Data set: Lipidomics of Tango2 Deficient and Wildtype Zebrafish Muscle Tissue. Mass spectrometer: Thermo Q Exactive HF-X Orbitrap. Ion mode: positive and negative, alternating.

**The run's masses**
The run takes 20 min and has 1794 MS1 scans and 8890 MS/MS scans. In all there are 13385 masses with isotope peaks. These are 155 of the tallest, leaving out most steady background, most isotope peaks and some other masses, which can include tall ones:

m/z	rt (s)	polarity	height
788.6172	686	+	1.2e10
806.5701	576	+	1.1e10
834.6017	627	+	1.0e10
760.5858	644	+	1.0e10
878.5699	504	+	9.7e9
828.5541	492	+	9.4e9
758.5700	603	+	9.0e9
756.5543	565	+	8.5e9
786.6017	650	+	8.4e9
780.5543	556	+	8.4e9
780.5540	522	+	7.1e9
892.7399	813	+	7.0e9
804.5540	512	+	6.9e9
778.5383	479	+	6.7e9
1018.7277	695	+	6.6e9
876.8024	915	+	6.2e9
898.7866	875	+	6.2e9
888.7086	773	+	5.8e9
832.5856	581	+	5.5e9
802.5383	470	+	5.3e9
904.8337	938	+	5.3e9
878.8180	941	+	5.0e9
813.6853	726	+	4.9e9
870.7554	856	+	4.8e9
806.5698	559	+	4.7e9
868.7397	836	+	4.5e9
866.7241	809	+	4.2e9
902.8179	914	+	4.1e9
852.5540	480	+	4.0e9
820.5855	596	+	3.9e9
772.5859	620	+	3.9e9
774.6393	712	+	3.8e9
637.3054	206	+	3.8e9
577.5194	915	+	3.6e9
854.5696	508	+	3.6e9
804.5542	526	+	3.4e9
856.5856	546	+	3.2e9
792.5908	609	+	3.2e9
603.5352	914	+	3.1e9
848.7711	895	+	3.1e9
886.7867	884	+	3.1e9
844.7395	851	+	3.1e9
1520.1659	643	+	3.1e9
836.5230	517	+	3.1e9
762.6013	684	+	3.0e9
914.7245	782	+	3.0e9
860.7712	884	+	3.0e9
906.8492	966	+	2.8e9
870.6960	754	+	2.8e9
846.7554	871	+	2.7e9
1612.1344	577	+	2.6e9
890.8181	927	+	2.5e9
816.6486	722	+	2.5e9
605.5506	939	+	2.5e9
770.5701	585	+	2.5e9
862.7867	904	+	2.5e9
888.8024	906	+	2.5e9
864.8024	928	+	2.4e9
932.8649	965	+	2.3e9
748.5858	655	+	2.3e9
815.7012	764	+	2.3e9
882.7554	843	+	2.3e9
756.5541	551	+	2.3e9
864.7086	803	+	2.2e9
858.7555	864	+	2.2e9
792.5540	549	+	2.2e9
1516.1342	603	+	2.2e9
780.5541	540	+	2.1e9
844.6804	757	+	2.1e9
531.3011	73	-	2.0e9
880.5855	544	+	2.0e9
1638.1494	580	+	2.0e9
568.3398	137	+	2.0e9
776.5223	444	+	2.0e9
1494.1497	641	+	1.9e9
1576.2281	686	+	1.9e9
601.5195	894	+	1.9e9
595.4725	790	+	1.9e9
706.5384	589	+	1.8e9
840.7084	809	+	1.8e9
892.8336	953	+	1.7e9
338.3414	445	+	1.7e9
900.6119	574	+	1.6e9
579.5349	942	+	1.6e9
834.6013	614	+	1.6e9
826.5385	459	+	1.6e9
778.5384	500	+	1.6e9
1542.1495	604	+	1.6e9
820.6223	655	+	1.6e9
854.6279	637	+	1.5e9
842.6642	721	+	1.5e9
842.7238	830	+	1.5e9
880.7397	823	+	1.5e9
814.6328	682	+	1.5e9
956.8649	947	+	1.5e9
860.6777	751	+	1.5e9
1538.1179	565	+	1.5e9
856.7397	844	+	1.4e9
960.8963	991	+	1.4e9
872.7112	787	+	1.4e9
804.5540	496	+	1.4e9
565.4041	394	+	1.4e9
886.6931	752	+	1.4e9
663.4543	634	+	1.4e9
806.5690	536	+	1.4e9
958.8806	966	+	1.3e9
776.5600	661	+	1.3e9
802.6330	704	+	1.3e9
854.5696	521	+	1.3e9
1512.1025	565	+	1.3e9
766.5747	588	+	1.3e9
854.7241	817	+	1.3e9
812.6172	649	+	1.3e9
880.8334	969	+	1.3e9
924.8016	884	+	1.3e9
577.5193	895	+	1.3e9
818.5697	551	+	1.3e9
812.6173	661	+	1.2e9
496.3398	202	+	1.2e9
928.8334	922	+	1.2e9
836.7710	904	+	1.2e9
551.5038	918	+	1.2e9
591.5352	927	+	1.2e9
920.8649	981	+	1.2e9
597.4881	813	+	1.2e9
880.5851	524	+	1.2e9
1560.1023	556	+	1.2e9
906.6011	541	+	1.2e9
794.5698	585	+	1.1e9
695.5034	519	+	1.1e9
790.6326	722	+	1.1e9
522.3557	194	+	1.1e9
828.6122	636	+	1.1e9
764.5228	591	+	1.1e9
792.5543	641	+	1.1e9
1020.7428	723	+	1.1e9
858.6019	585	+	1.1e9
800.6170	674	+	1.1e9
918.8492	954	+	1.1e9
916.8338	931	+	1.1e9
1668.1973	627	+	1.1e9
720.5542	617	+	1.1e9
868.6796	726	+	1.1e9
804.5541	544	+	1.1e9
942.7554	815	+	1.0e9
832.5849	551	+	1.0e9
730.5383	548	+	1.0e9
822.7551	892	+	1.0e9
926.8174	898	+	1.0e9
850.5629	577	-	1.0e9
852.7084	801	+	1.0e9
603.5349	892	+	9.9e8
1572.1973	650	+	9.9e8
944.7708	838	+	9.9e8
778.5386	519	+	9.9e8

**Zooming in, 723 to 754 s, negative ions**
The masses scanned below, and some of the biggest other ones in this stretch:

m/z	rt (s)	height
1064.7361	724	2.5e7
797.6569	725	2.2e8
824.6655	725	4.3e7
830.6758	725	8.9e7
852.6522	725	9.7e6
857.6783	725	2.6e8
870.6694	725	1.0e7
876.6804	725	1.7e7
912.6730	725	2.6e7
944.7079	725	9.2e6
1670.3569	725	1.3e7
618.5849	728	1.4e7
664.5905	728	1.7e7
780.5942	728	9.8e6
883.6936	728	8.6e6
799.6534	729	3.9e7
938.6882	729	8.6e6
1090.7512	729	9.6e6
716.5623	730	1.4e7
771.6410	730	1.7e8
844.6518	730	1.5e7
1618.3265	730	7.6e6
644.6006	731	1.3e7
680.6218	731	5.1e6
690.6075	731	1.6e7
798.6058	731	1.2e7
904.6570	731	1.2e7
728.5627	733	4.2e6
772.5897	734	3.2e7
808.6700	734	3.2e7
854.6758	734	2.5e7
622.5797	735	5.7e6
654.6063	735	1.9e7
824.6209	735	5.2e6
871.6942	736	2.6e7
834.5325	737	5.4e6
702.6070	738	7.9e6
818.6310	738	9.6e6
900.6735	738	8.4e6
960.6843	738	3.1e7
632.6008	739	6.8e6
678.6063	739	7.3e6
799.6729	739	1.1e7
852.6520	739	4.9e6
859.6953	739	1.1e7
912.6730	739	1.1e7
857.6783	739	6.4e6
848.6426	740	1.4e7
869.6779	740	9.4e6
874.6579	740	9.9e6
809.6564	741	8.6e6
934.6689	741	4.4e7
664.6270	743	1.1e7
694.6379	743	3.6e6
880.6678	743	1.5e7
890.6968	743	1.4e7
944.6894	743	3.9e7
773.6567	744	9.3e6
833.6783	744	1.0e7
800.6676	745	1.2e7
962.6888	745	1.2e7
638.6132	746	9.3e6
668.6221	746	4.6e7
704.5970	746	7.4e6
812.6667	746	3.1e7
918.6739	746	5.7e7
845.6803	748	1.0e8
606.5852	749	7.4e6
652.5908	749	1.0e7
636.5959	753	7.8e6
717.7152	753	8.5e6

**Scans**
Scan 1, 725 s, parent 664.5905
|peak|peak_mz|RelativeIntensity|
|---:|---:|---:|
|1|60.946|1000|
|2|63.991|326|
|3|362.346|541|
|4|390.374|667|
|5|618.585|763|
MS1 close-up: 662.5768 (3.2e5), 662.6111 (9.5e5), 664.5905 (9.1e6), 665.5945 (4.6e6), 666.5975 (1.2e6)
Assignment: Best ion formula, uncertain: C41H78NO5-.

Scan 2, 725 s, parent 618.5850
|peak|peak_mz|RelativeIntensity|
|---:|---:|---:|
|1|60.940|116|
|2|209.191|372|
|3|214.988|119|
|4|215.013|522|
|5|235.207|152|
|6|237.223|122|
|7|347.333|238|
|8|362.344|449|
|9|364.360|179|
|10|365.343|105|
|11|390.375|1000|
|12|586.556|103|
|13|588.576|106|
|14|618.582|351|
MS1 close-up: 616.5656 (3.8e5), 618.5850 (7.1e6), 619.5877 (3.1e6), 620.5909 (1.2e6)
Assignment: Appears at about the same time as scan 1, whose fragments include this mass, so it may be a piece broken off in the ion source. Without that clue: Likely formula C40H77NO3 ([M-H]-, ion C40H76NO3-). Class: Sphingolipids.
Fragment ions:
- 209.191 C14H25O-
- 237.223 C16H29O-
- 347.333 C24H43O-
- 362.344 C24H44NO-
- 364.360 C24H46NO-
- 365.343 C24H45O2-
- 390.375 C26H48NO-
- 588.576 C39H74NO2-
- 618.582 precursor

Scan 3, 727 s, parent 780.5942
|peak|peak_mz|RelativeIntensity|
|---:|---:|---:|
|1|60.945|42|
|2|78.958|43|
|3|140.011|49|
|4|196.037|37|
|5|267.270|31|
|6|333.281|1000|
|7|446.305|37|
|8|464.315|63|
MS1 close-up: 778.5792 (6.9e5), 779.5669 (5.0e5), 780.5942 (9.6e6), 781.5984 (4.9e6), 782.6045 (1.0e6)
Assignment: Likely formula C45H84NO7P ([M-H]-, ion C45H83NO7P-). Class: Glycerophospholipids.
Fragment ions:
- 333.281 C22H37O2-
- 464.315 C23H47NO6P-

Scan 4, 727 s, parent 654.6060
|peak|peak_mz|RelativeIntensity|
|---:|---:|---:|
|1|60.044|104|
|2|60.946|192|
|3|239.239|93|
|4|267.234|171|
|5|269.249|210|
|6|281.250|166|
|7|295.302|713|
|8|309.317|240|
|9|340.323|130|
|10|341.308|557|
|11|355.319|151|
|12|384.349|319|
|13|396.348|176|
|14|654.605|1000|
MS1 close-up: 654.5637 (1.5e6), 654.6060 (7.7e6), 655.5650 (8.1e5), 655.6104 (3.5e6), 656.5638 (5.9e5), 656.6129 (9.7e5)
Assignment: Likely formula C40H81NO5 ([M-H]-, ion C40H80NO5-). Class: Sphingolipids. This scan alone may not settle the call.
Fragment ions:
- 239.239 C16H31O-
- 267.234 C17H31O2-
- 269.249 C17H33O2-
- 281.250 C18H33O2-
- 295.302 C20H39O-
- 309.317 C21H41O-
- 340.323 C21H42NO2-
- 341.308 C21H41O3-
- 384.349 C23H46NO3-
- 654.605 precursor

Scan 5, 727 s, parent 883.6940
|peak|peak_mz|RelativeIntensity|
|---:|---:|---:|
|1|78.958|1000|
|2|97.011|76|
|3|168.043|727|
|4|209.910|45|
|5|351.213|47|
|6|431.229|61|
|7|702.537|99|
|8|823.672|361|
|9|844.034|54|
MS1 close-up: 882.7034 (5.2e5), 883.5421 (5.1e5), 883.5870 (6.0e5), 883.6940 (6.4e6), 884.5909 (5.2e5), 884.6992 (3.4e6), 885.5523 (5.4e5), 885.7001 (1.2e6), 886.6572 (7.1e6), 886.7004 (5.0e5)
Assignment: sphingomyelin; SM 44:3;O2; C49H95N2O6P; [M+HCOO]-. Sum composition; the individual chains are not resolved.
Fragment ions:
- 168.043 C8H8O4-•
- 351.213 C27H27-
- 823.672 C48H92N2O6P-

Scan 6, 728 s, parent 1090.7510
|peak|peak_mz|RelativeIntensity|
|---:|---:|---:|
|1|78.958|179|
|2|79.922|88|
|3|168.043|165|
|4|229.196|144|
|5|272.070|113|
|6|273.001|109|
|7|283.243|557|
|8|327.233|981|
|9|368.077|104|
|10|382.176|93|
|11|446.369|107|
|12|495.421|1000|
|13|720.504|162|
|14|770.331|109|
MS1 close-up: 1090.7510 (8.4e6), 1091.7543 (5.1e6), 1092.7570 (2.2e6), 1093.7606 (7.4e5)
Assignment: [M+HCOO]- of PC 56:12, C64H104NO8P.
Fragment ions:
- 168.043 C4H11NO4P-
- 272.070 C11H15NO5P-
- 368.077 C12H19NO10P-
- 720.504 C48H66NO4-

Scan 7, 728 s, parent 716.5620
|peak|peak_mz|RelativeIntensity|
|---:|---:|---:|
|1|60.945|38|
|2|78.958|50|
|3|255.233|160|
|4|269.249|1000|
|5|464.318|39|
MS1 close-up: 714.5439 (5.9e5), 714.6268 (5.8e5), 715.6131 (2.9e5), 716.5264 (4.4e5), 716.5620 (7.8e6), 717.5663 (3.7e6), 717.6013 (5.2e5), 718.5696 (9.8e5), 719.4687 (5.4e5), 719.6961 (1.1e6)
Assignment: Likely formula C40H80NO7P ([M-H]-, ion C40H79NO7P-). Class: Glycerophospholipids.
Fragment ions:
- 269.249 C17H33O2-

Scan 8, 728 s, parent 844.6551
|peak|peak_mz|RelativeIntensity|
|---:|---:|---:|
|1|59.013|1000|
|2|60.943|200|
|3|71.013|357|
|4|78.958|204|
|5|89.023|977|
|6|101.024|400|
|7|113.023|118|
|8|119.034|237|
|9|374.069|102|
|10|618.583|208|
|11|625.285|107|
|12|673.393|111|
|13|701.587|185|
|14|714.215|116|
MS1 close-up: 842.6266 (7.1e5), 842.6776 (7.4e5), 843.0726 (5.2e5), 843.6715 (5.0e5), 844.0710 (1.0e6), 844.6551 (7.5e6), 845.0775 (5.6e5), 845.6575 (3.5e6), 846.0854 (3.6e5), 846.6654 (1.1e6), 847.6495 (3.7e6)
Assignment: Best ion formula, uncertain: C47H90NO11-. This scan alone may not settle the call.

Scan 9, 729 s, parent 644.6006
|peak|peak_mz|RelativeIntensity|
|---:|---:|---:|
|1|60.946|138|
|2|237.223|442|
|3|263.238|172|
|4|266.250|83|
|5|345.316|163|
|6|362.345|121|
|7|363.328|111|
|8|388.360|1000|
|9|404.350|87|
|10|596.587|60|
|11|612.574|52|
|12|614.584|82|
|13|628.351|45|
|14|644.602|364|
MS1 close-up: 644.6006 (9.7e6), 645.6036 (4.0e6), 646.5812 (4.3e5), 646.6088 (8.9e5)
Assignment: A weak lead: Cer 42:3;O2, C42H79NO3, [M-H]-.
Fragment ions:
- 237.223 C16H29O-
- 266.250 C17H32NO-
- 345.316 C24H41O-
- 362.345 C24H44NO-
- 363.328 C24H43O2-
- 388.360 C26H46NO-
- 612.574 C41H74NO2-
- 644.602 precursor

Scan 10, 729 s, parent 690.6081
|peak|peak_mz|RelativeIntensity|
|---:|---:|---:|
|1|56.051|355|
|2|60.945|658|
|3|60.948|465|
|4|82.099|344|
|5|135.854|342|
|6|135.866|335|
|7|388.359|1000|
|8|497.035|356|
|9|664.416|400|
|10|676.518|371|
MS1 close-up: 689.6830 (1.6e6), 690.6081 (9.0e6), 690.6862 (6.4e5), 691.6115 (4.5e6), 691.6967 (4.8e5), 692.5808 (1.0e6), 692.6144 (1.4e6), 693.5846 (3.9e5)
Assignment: Elutes with scan 9, and the two masses fit one molecule, C42H79NO3, as [M-H]- there and [M+HCOO]- here. The ion is then C43H80NO5-.

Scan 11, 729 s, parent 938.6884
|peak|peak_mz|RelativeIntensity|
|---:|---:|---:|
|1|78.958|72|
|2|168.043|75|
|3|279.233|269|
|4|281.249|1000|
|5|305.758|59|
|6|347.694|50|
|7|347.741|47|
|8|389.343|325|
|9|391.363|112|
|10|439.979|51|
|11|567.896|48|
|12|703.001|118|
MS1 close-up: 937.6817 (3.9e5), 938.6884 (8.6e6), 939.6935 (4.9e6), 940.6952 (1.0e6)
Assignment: [M+HCOO]- of PC 44:4, C52H96NO8P. This scan alone may not settle the call.
Fragment ions:
- 279.233 C18H31O2-
- 281.249 C18H33O2-
- 389.343 C26H45O2-

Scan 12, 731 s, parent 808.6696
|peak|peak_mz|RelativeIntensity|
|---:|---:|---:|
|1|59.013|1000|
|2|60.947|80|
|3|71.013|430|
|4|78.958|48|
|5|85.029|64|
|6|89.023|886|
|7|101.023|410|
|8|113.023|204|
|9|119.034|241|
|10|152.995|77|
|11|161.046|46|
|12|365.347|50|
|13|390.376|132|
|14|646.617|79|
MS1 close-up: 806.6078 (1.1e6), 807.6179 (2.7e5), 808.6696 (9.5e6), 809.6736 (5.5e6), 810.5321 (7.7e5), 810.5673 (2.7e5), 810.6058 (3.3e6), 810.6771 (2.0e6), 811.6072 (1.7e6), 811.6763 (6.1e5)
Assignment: Best ion formula, uncertain: C48H90NO8-. This ion alone may not settle the call.

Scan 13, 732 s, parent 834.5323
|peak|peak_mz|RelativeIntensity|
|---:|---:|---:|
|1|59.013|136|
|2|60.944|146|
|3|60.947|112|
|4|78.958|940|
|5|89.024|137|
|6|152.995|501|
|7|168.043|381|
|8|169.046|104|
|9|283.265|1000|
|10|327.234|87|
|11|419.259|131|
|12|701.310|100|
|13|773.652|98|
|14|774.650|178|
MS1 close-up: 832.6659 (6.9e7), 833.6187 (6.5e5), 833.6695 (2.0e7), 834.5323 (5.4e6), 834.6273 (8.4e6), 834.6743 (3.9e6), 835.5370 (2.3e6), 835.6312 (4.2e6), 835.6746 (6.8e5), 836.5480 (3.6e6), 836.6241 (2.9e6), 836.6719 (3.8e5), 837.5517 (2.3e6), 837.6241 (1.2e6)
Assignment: Likely formula C46H78NO10P ([M-H]-, ion C46H77NO10P-). The spectrum may be mixed.

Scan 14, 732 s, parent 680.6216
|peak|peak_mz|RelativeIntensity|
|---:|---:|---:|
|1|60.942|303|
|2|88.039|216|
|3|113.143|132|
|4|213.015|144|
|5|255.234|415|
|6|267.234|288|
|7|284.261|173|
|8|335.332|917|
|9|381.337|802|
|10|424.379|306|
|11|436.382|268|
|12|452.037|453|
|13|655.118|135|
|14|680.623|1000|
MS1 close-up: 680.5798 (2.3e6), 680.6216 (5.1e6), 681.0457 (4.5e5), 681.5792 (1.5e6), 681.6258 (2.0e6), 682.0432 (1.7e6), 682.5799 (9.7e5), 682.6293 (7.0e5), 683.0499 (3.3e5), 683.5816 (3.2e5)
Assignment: Ion formula C42H82NO5-; adduct and structure open.

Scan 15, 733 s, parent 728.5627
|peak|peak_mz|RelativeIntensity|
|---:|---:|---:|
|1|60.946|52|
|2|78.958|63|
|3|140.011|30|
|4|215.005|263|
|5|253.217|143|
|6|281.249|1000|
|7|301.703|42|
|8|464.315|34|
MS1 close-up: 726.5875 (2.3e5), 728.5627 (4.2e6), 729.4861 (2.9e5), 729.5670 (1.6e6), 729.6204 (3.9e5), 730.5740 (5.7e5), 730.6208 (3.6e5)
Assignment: Best ion formula, uncertain: C41H79NO7P-. Class: Glycerophospholipids.
Fragment ions:
- 253.217 C16H29O2-
- 281.249 C18H33O2-

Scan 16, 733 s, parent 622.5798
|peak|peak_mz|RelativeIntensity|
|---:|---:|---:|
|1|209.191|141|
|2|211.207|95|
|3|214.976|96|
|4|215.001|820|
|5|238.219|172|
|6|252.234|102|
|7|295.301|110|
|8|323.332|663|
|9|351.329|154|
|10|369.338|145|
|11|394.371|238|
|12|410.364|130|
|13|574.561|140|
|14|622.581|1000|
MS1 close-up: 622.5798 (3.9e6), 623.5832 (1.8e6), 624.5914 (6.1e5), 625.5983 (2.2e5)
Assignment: Best ion formula, uncertain: C39H76NO4-.
Fragment ions:
- 209.191 C14H25O-
- 211.207 C14H27O-
- 238.219 C15H28NO-
- 252.234 C16H30NO-
- 295.301 C20H39O-
- 323.332 C22H43O-
- 351.329 C23H43O2-
- 369.338 C23H45O3-
- 394.371 C25H48NO2-
- 410.364 C25H48NO3-
- 574.561 C38H72NO2-
- 622.581 precursor

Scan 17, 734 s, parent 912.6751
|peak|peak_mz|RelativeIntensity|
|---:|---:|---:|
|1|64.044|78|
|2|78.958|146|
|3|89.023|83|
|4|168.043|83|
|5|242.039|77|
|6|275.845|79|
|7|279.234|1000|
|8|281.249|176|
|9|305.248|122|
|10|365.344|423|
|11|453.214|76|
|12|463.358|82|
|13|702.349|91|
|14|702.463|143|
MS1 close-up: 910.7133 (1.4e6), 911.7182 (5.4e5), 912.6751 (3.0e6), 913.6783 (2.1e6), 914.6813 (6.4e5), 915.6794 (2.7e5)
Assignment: A weak lead: HexCer 42:0;O4, C48H95NO10, [M-H+HCOONa]-. This ion alone may not settle the call.
Fragment ions:
- 279.234 C18H31O2-
- 281.249 C18H33O2-
- 305.248 C18H34NaO2-
- 365.344 C24H45O2-

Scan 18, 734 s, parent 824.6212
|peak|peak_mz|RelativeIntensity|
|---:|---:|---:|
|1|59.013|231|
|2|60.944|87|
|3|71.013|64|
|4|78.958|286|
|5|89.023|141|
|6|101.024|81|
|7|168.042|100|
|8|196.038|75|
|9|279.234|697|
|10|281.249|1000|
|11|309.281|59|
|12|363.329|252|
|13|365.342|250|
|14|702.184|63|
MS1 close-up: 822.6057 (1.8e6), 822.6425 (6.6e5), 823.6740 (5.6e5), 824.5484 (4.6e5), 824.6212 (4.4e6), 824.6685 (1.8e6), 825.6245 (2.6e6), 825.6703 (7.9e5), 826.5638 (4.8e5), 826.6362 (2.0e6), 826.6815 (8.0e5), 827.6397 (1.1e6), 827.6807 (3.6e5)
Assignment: PE 42:3, C47H88NO8P, [M-H]-; phosphatidylethanolamine by its class-specific fragments.
Fragment ions:
- 196.038 C5H11NO5P-
- 279.234 C18H31O2-
- 281.249 C18H33O2-
- 309.281 C20H37O2-
- 363.329 C24H43O2-

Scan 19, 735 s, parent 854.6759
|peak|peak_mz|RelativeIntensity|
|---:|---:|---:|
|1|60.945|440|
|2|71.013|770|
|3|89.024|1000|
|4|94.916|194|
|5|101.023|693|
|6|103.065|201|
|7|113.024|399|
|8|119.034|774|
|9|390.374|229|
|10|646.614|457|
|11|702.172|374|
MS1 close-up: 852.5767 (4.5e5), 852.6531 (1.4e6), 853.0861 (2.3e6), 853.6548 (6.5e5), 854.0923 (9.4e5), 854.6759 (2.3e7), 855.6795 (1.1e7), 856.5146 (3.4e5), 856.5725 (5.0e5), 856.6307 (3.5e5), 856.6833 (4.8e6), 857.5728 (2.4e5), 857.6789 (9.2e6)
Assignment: Best ion formula, uncertain: C49H92NO10-.

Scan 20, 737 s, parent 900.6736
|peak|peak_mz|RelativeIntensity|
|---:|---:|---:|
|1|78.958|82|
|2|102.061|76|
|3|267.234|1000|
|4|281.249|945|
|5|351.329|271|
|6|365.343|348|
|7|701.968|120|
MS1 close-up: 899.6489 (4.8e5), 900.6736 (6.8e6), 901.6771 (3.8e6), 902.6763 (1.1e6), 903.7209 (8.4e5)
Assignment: Best ion formula, uncertain: C50H95NO10P-. This scan alone may not settle the call.
Fragment ions:
- 267.234 C17H31O2-
- 281.249 C18H33O2-
- 351.329 C23H43O2-
- 365.343 C24H45O2-

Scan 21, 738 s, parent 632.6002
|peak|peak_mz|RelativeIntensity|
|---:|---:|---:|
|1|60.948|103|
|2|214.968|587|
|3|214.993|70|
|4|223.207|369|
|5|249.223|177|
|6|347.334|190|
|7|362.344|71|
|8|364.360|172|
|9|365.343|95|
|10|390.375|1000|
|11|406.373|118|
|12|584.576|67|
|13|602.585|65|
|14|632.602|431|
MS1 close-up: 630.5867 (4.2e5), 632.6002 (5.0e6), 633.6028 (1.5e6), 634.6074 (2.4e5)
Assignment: Likely formula C41H79NO3 ([M-H]-, ion C41H78NO3-). Class: Sphingolipids.
Fragment ions:
- 223.207 C15H27O-
- 249.223 C17H29O-
- 347.334 C24H43O-
- 362.344 C24H44NO-
- 364.360 C24H46NO-
- 365.343 C24H45O2-
- 390.375 C26H48NO-
- 632.602 precursor

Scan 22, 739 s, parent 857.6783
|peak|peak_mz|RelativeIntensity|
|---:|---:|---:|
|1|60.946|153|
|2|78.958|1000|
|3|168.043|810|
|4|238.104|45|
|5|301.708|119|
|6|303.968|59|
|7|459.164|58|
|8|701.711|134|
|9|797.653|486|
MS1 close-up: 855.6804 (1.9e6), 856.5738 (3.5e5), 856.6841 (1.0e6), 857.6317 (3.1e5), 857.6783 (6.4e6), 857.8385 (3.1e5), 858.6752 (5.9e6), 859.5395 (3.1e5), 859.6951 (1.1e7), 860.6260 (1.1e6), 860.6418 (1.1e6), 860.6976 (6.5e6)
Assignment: Fragments are those of a sphingomyelin. Mass fits SM 42:2;O2, C47H93N2O6P, as [M+HCOO]-.
Fragment ions:
- 168.043 C8H8O4-•

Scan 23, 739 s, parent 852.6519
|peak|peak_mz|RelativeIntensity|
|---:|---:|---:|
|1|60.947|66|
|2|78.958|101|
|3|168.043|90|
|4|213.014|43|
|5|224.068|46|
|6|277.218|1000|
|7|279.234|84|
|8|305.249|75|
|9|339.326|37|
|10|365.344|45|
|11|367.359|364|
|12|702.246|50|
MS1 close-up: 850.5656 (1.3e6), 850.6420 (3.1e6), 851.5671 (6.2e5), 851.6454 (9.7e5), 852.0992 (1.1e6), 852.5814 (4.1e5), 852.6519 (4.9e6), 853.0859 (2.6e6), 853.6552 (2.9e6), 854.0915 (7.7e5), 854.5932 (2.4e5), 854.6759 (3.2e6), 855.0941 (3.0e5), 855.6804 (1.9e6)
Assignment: Probably PE 44:3, C49H92NO8P, as [M-H]-.
Fragment ions:
- 277.218 C18H29O2-
- 279.234 C18H31O2-
- 305.249 C20H33O2-
- 365.344 C24H45O2-
- 367.359 C24H47O2-

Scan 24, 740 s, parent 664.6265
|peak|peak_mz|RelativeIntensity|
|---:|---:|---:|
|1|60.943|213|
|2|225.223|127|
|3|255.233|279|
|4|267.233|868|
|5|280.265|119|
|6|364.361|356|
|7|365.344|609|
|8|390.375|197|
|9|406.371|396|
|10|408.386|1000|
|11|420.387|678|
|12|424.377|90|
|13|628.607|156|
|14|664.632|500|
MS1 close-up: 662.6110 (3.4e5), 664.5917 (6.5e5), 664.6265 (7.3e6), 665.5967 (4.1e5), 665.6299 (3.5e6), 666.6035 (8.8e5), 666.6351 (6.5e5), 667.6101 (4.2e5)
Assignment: Ion formula C42H82NO4-; adduct and structure open. Class: Sphingolipids.
Fragment ions:
- 225.223 C15H29O-
- 255.233 C16H31O2-
- 267.233 C17H31O2-
- 280.265 C18H34NO-
- 364.361 C24H46NO-
- 365.344 C24H45O2-
- 390.375 C26H48NO-
- 406.371 C26H48NO2-
- 408.386 C26H50NO2-
- 420.387 C27H50NO2-
- 628.607 C42H78NO2-
- 664.632 precursor

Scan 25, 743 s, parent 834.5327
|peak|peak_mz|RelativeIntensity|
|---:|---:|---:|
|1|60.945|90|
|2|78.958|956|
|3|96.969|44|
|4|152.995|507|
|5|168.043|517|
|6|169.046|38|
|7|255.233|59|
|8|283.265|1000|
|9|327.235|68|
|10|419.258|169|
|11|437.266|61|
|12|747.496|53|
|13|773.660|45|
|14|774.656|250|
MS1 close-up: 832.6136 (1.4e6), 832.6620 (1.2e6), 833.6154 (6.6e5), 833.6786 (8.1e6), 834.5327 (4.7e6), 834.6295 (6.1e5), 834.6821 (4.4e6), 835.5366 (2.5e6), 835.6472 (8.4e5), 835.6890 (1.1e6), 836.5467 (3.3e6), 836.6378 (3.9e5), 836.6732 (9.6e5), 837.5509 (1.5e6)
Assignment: Likely formula C46H78NO10P ([M-H]-, ion C46H77NO10P-). The spectrum may be mixed.

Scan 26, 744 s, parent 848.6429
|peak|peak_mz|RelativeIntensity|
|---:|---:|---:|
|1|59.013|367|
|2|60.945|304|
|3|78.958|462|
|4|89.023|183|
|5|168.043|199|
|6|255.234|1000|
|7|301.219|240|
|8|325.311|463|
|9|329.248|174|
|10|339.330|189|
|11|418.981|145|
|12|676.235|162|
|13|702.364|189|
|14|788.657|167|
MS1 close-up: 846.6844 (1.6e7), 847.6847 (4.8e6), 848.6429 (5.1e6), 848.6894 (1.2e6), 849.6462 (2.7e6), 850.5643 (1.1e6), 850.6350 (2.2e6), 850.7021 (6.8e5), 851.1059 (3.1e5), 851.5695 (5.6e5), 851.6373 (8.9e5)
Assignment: Best ion formula, uncertain: C47H91ClNO9-. This ion alone may not settle the call.

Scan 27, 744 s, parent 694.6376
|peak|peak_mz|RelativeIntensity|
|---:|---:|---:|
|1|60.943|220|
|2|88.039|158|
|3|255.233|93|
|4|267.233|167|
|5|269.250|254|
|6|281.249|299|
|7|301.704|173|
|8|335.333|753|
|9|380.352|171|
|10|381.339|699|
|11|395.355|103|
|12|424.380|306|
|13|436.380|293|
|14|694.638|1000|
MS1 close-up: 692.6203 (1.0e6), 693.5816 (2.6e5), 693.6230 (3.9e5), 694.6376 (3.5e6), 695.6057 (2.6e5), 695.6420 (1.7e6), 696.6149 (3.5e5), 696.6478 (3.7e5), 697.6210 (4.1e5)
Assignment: Ion formula C43H84NO5-; adduct and structure open. Class: Sphingolipids.
Fragment ions:
- 267.233 C17H31O2-
- 269.250 C17H33O2-
- 335.333 C23H43O-
- 381.339 C24H45O3-
- 395.355 C25H47O3-
- 436.380 C27H50NO3-
- 694.638 precursor

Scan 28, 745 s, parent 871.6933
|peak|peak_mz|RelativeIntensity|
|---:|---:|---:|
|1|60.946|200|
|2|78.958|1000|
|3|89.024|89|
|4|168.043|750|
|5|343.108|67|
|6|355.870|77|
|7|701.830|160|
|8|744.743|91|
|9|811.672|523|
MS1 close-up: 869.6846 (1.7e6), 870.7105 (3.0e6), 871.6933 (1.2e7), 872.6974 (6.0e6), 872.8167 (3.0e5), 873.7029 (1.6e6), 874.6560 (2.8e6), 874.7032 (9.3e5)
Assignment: Level 3: SM 43:2;O2 | C48H95N2O6P | [M+HCOO]-.
Fragment ions:
- 343.108 C14H20N2O6P-
- 811.672 C47H92N2O6P-

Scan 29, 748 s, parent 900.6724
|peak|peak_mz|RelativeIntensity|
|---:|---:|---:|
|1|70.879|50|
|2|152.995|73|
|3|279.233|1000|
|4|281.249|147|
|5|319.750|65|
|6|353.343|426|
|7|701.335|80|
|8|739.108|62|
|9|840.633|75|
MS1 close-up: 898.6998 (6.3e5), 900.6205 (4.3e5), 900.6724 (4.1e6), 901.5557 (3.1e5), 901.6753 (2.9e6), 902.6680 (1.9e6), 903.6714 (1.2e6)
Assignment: Best ion formula, uncertain: C50H95NO10P-.
Fragment ions:
- 279.233 C18H31O2-
- 281.249 C18H33O2-
- 353.343 C23H45O2-

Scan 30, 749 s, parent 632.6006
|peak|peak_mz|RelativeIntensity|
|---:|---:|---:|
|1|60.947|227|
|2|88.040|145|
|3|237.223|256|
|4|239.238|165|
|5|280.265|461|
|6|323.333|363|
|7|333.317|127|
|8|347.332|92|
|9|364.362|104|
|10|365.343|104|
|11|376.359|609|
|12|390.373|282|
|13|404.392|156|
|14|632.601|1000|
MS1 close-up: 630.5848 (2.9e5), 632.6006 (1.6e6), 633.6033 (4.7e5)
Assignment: [M-H]- of Cer 41:2;O2, C41H79NO3.
Fragment ions:
- 237.223 C16H29O-
- 239.238 C16H31O-
- 280.265 C18H34NO-
- 323.333 C22H43O-
- 333.317 C23H41O-
- 364.362 C24H46NO-
- 365.343 C24H45O2-
- 376.359 C25H46NO-
- 404.392 C27H50NO-
- 632.601 precursor

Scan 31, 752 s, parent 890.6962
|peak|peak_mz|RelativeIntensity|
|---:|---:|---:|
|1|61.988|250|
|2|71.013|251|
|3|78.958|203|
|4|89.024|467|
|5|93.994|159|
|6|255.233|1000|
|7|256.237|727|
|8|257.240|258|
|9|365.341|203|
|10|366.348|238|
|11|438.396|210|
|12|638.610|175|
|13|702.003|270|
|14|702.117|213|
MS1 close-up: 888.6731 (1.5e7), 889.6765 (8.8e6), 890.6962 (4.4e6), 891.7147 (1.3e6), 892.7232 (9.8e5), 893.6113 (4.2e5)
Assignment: Best ion formula, uncertain: C49H96NO12-.

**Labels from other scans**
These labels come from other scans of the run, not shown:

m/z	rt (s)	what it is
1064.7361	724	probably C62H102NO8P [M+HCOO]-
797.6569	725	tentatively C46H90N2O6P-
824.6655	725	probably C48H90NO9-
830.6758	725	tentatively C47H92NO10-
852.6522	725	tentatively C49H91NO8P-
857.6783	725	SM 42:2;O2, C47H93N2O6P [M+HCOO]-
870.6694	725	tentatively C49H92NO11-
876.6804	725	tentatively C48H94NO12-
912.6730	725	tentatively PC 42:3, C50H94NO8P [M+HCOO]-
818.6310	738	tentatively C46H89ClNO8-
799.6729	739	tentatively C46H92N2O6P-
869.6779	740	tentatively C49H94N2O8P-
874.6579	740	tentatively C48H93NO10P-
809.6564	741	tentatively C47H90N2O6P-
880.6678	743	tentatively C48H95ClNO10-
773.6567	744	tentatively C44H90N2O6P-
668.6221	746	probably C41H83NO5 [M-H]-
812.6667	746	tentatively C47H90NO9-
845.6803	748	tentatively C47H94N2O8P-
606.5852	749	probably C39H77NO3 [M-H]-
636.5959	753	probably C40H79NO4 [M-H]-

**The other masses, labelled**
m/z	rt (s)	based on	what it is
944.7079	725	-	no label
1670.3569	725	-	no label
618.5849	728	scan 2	probably C40H77NO3 [M-H]-
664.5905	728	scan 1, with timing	probably [M+HCOO]- of the molecule that gives 618.5849 (C40H77NO3)
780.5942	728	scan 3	probably C45H84NO7P [M-H]-
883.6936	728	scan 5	SM 44:3;O2, C49H95N2O6P [M+HCOO]-
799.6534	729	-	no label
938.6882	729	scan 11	likely PC 44:4, C52H96NO8P [M+HCOO]-
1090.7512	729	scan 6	PC 56:12, C64H104NO8P [M+HCOO]-
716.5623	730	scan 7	probably C40H80NO7P [M-H]-
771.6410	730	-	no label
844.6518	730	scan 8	tentatively C47H90NO11-
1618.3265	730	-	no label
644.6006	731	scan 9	tentatively Cer 42:3;O2, C42H79NO3 [M-H]-
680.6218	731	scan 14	probably C42H82NO5-
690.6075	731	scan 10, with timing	probably [M+HCOO]- of the molecule that gives 644.6006 (tentatively Cer 42:3;O2)
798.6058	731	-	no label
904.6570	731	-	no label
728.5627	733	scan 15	tentatively C41H79NO7P-
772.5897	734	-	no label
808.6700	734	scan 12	tentatively C48H90NO8-
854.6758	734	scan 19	tentatively C49H92NO10-
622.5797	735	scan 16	tentatively C39H76NO4-
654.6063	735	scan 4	probably C40H81NO5 [M-H]-
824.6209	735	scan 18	PE 42:3, C47H88NO8P [M-H]-
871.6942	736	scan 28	SM 43:2;O2, C48H95N2O6P [M+HCOO]-
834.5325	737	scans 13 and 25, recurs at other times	probably C46H78NO10P [M-H]- (the spectrum may be mixed) (perhaps background, or a peak's tail)
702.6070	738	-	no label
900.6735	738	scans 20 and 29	tentatively C50H95NO10P-
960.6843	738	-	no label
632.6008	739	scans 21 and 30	Cer 41:2;O2, C41H79NO3 [M-H]-
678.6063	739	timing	probably [M+HCOO]- of the molecule that gives 632.6008 (Cer 41:2;O2)
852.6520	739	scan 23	likely PE 44:3, C49H92NO8P [M-H]-
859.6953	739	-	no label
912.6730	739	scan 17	tentatively HexCer 42:0;O4, C48H95NO10 [M-H+HCOONa]-
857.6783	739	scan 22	SM 42:2;O2, C47H93N2O6P [M+HCOO]-
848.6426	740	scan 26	tentatively C47H91ClNO9-
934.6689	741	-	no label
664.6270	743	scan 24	C42H82NO4-
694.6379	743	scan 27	C43H84NO5-
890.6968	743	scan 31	tentatively C49H96NO12-
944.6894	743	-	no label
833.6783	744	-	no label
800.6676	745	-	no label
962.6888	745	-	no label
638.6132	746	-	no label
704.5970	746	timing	probably [M+Cl]- of the molecule that gives 668.6221 (C41H83NO5)
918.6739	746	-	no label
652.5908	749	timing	probably [M+HCOO]- of the molecule that gives 606.5852 (C39H77NO3)
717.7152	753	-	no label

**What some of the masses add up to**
- At 728 s, 2 masses probably come from one molecule, C40H77NO3: 618.5849 [M-H]- and 664.5905 [M+HCOO]-.
- At 731 s, 2 masses probably come from one molecule, tentatively Cer 42:3;O2 (C42H79NO3): 644.6006 [M-H]- and 690.6075 [M+HCOO]-.
- At 739 s, 2 masses probably come from one molecule, Cer 41:2;O2 (C41H79NO3): 632.6008 [M-H]- and 678.6063 [M+HCOO]-.
- At 746 s, 2 masses probably come from one molecule, C41H83NO5: 668.6221 [M-H]- and 704.5970 [M+Cl]-.
- At 749 s, 2 masses probably come from one molecule, C39H77NO3: 606.5852 [M-H]- and 652.5908 [M+HCOO]-.